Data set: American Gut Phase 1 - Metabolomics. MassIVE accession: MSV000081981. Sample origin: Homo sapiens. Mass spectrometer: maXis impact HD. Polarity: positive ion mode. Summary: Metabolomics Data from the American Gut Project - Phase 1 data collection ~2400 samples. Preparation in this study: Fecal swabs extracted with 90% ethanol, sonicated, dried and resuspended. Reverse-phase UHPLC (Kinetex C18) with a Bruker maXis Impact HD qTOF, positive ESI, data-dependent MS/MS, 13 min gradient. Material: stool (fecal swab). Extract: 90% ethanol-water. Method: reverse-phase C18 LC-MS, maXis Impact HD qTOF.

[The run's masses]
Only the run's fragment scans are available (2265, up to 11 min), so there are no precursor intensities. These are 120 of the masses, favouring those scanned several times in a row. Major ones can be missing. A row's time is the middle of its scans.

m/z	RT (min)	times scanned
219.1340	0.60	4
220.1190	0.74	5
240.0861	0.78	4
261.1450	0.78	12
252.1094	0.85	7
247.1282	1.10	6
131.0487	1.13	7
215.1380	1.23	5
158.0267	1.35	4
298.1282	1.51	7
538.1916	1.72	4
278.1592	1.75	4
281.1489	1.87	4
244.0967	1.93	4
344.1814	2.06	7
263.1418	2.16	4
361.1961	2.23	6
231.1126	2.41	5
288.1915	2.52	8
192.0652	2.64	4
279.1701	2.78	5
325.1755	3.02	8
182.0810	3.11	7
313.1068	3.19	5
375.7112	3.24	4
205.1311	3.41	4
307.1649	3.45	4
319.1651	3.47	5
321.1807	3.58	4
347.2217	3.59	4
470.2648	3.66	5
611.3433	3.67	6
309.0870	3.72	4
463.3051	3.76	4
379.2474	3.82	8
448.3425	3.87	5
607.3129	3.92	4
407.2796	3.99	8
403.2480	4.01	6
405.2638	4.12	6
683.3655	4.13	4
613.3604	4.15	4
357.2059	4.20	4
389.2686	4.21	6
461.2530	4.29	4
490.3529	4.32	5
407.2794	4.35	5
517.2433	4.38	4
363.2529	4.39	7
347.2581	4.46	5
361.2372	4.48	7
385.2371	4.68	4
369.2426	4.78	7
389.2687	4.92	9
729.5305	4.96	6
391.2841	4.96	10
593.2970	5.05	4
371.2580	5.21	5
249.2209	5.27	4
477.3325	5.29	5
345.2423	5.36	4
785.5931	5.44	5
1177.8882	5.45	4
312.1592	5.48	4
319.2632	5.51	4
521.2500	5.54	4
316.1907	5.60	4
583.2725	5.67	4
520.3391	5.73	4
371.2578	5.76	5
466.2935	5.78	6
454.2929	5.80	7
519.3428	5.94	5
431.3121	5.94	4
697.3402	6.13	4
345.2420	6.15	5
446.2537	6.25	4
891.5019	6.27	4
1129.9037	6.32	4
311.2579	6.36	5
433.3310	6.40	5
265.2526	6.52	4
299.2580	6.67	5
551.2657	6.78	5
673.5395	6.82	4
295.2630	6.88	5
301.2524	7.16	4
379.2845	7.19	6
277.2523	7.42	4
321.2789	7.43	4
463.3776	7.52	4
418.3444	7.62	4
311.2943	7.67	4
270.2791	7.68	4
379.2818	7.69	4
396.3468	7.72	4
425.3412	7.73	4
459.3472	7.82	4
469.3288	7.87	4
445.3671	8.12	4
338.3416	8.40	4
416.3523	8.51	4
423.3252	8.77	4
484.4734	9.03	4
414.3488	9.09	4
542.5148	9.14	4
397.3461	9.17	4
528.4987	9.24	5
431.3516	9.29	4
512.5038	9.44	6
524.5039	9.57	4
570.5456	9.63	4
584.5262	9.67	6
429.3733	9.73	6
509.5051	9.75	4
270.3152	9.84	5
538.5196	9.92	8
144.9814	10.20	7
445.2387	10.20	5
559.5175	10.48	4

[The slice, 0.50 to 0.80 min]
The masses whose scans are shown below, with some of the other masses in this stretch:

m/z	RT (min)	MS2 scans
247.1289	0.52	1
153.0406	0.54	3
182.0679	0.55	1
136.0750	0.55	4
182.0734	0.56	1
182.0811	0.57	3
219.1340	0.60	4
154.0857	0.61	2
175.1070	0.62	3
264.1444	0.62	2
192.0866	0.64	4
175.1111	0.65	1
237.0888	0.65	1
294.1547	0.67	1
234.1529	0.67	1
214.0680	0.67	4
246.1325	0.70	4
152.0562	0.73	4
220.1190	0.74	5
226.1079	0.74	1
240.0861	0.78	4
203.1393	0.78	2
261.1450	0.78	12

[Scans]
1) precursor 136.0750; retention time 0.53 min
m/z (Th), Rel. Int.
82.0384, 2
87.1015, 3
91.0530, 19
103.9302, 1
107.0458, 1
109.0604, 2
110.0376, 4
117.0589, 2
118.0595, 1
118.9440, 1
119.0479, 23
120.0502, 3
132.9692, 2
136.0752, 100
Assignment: The ion is C8H10NO+. A better scan would help confirm this.

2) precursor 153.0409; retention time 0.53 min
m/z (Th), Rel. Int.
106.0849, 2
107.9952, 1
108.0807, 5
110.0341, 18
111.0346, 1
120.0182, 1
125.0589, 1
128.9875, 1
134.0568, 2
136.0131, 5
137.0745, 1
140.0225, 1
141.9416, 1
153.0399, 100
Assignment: Likely formula C5H4N4O2 ([M+H]+, ion C5H5N4O2+). Estimated probability 0.90.
Chance of each structure for C5H4N4O2 [M+H]+: Oxypurinol, O=c1nc2[nH][nH]cc-2c(=O)[nH]1: 0.19 | something else: 0.81

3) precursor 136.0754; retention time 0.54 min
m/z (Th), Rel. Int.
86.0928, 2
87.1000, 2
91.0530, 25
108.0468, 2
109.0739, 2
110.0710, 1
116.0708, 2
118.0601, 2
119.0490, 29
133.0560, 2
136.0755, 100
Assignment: The ion is C8H10NO+. A better scan would help confirm this. Estimated probability 0.98.

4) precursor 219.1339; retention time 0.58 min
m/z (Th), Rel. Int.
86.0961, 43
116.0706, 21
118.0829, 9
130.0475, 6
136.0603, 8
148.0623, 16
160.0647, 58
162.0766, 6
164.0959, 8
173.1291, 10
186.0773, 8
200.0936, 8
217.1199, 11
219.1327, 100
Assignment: Likely formula C9H18N2O4 ([M+H]+, ion C9H19N2O4+).

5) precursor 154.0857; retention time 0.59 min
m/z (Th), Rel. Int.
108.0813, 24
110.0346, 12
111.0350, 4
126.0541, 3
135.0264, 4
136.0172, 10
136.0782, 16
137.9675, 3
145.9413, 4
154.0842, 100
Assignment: Precursor loses C2H4 to 126.0541, CH2O2 to 108.0813. Fragments with one fitting formula: 110.0346 C4H4N3O+, 108.0813 C7H10N+.

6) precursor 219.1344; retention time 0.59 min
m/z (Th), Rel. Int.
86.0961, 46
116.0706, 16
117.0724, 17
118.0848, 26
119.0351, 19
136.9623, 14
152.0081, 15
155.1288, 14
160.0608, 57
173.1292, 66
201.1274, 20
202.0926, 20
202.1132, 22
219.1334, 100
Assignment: Best ion formula, uncertain: C9H19N2O4+. A better scan would help confirm this.

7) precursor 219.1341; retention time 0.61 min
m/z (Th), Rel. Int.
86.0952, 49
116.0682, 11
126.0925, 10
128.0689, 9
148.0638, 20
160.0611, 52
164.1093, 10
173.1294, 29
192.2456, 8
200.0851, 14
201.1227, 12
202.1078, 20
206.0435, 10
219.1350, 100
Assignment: Precursor loses NH3 to 202.1078, H2O to 201.1227, CH2O2 to 173.1294, C3H9N to 160.0611.

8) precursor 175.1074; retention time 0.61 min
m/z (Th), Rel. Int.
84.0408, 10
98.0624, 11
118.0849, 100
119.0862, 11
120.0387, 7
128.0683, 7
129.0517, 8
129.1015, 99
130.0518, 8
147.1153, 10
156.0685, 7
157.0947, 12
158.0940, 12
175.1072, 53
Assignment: Best ion formula, uncertain: C7H15N2O3+. A better scan would help confirm this.

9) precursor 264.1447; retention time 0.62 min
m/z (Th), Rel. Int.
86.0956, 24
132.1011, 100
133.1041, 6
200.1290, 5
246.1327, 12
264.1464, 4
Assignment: Peaks explained: 246.1327 C11H20NO5+, 132.1011 C6H14NO2+, 86.0956 C5H12N+. Likely formula C11H21NO6 ([M+H]+, ion C11H22NO6+). Estimated probability 0.98.
Chance of each structure for C11H21NO6 [M+H]+: CC(C)CC(NCC(=O)C(O)C(O)CO)C(=O)O: 0.08 | CC(C)CC(NC1OC(CO)C(O)C1O)C(=O)O (in silico): 0.03 | CC(C)CC(NC(=O)CC(O)C(O)CO)C(=O)O (in silico): 0.03 | something else: 0.86

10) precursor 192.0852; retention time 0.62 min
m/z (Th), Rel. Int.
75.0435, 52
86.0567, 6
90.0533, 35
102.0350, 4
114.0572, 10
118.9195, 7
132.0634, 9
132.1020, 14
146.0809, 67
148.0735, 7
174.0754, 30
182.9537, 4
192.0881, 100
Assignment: Precursor loses H2O to 174.0754, C2H4O2 to 132.0634. Fragments with one fitting formula: 146.0809 C6H12NO3+, 132.1020 C6H14NO2+, 75.0435 C3H7O2+.

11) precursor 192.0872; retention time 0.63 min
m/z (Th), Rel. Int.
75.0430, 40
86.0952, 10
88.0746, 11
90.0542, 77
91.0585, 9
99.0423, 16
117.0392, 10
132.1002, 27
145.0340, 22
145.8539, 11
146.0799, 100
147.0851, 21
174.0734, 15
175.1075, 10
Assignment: Likely formula C7H13NO5 ([M+H]+, ion C7H14NO5+). Estimated probability 0.92. Class: Carboxylic acids and derivatives. A better scan would help confirm this.
Chance of each structure for C7H13NO5 [M+H]+: CC(NC(=O)C(O)C(C)O)C(=O)O (in silico): 0.11 | something else: 0.89

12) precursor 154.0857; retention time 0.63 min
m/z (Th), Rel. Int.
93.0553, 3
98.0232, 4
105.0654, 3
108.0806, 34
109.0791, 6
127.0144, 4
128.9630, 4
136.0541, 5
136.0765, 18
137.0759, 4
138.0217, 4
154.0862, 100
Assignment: Likely formula C8H11NO2 ([M+H]+, ion C8H12NO2+).

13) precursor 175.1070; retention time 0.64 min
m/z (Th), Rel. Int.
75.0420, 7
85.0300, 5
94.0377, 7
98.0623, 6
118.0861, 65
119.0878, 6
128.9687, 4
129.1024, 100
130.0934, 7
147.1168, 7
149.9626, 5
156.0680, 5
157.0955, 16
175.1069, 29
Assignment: Likely formula C7H14N2O3 ([M+H]+, ion C7H15N2O3+). A better scan would help confirm this. Estimated probability 0.75.
Chance of each structure for C7H14N2O3 [M+H]+: Gly-Val, CC(C)C(NC(=O)CN)C(=O)O: 0.26 | something else: 0.74

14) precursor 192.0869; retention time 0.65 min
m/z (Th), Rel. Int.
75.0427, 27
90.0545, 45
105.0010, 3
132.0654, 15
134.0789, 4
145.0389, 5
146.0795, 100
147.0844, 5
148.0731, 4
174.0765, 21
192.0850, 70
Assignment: Best ion formula, uncertain: C7H14NO5+. This ion alone may not settle the call.

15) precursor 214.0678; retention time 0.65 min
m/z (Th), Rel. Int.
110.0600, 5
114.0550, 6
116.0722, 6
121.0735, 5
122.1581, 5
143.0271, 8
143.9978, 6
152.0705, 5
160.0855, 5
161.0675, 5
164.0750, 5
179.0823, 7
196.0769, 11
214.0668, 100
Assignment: Appears at about the same time as scan 11, and together they fit one molecule, C7H13NO5, as [M+H]+ there and [M+Na]+ here. That would make the ion C7H13NNaO5+.

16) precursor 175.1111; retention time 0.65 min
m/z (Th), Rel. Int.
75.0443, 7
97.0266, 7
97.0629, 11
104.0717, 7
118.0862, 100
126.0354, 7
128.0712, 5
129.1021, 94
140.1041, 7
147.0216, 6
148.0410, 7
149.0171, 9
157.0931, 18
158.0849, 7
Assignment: Unknown.

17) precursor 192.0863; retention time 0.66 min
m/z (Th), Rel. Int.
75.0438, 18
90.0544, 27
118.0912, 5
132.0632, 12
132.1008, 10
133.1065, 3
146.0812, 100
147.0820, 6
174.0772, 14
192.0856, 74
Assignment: The ion is C7H14NO5+. This ion alone may not settle the call. Estimated probability 0.92.

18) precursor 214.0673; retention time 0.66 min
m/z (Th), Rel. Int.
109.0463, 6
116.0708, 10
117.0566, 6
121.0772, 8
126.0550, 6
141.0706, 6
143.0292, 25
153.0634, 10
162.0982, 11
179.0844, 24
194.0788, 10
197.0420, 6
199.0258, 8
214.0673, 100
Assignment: Elutes with scan 11, and the two masses fit one molecule, C7H13NO5, as [M+H]+ there and [M+Na]+ here. From this scan alone: Fragments with one fitting formula: 116.0708 C5H10NO2+.

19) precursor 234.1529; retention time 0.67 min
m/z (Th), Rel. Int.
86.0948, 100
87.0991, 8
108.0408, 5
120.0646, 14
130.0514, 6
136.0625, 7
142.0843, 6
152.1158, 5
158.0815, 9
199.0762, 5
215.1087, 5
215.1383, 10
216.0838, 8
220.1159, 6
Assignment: No confident match or formula.

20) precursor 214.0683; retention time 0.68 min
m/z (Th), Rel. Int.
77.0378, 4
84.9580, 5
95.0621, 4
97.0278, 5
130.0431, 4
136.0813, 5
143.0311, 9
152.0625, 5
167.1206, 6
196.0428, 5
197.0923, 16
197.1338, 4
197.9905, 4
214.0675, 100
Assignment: Elutes with scan 11, and the two masses fit one molecule, C7H13NO5, as [M+H]+ there and [M+Na]+ here. So this ion is probably C7H13NNaO5+.

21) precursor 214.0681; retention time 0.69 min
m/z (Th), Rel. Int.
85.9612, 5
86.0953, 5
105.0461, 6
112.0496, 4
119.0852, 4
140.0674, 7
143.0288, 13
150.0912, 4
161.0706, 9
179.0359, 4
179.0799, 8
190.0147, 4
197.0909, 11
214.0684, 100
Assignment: Elutes with scan 11, and the two masses fit one molecule, C7H13NO5, as [M+H]+ there and [M+Na]+ here. That would make the ion C7H13NNaO5+.

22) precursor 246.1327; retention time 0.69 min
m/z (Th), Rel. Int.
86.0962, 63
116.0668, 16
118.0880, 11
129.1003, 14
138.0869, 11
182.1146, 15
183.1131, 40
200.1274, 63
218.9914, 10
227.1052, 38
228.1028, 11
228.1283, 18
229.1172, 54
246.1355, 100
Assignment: Precursor loses CH2O2 to 200.1274. Fragments with one fitting formula: 86.0962 C5H12N+. Commonly read as 86.0962 (leucine or isoleucine immonium), though other structures fit.

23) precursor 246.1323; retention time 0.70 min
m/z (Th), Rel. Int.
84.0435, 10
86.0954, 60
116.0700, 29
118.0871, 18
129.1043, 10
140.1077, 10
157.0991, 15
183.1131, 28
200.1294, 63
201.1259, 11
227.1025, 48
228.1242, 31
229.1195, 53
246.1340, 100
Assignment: The ion is C11H20NO5+. A better scan would help confirm this.

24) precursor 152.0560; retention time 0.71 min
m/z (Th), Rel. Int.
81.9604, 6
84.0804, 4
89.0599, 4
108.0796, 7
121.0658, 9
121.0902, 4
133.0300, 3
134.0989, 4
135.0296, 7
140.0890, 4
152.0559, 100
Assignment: The ion is C5H6N5O+. A better scan would help confirm this.

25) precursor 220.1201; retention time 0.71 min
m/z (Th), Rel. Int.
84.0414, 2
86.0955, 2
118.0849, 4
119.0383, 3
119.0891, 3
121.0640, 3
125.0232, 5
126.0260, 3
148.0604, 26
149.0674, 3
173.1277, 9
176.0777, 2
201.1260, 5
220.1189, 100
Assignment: Best ion formula, uncertain: C10H14N5O+. A better scan would help confirm this.

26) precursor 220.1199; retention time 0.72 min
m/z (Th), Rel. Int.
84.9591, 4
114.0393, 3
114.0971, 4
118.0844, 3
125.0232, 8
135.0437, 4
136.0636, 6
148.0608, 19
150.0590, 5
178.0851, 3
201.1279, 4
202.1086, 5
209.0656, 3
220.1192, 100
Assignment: Best ion formula, uncertain: C10H14N5O+. A better scan would help confirm this.

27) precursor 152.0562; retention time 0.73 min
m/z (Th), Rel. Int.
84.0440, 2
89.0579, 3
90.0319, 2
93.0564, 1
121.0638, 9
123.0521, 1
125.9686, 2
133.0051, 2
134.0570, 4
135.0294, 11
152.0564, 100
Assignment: Best ion formula, uncertain: C5H6N5O+.

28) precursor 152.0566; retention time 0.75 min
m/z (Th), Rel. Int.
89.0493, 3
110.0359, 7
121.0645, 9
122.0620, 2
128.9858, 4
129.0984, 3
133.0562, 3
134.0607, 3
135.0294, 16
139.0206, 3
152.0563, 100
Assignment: The ion is C5H6N5O+.

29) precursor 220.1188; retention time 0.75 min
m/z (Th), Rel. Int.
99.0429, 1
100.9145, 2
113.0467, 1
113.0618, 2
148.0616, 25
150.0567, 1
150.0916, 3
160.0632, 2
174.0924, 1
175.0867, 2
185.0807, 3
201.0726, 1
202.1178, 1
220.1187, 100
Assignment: Best ion formula, uncertain: C10H14N5O+. Estimated probability 0.68.
Chance of each structure for C10H13N5O [M+H]+: Zeatin, CC(=CCNc1nc[nH]c2ncnc1-2)CO: 0.26 | something else: 0.74

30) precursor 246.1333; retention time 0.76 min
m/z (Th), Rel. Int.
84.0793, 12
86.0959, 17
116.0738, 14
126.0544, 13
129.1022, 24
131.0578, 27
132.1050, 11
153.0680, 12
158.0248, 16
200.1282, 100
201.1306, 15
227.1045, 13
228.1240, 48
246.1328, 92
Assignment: The ion is C11H20NO5+. Possibly formed in the source.

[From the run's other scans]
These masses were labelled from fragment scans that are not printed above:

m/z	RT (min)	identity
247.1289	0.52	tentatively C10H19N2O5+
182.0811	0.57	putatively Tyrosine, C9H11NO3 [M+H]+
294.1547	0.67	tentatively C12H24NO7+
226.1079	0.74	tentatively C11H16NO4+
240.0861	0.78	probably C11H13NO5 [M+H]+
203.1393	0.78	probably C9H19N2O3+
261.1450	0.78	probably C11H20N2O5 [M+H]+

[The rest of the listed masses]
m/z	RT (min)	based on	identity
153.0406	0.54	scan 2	probably C5H4N4O2 [M+H]+
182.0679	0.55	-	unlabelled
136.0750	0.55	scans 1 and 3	probably C8H10NO+
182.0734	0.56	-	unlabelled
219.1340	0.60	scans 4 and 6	probably C9H18N2O4 [M+H]+
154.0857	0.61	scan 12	probably C8H11NO2 [M+H]+
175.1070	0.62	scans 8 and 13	probably C7H14N2O3 [M+H]+
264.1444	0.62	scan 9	probably C11H21NO6 [M+H]+
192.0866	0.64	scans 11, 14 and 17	probably C7H13NO5 [M+H]+
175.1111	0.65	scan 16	unlabelled
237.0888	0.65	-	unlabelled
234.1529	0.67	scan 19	unlabelled
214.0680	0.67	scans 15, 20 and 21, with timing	probably [M+Na]+ of the molecule that gives 192.0866 (C7H13NO5)
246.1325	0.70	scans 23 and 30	probably C11H20NO5+
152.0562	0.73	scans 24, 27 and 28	probably C5H6N5O+
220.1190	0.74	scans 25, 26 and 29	tentatively C10H14N5O+

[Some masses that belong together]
- At 0.64 min, 2 masses probably come from one molecule, C7H13NO5: 192.0866 [M+H]+ and 214.0680 [M+Na]+.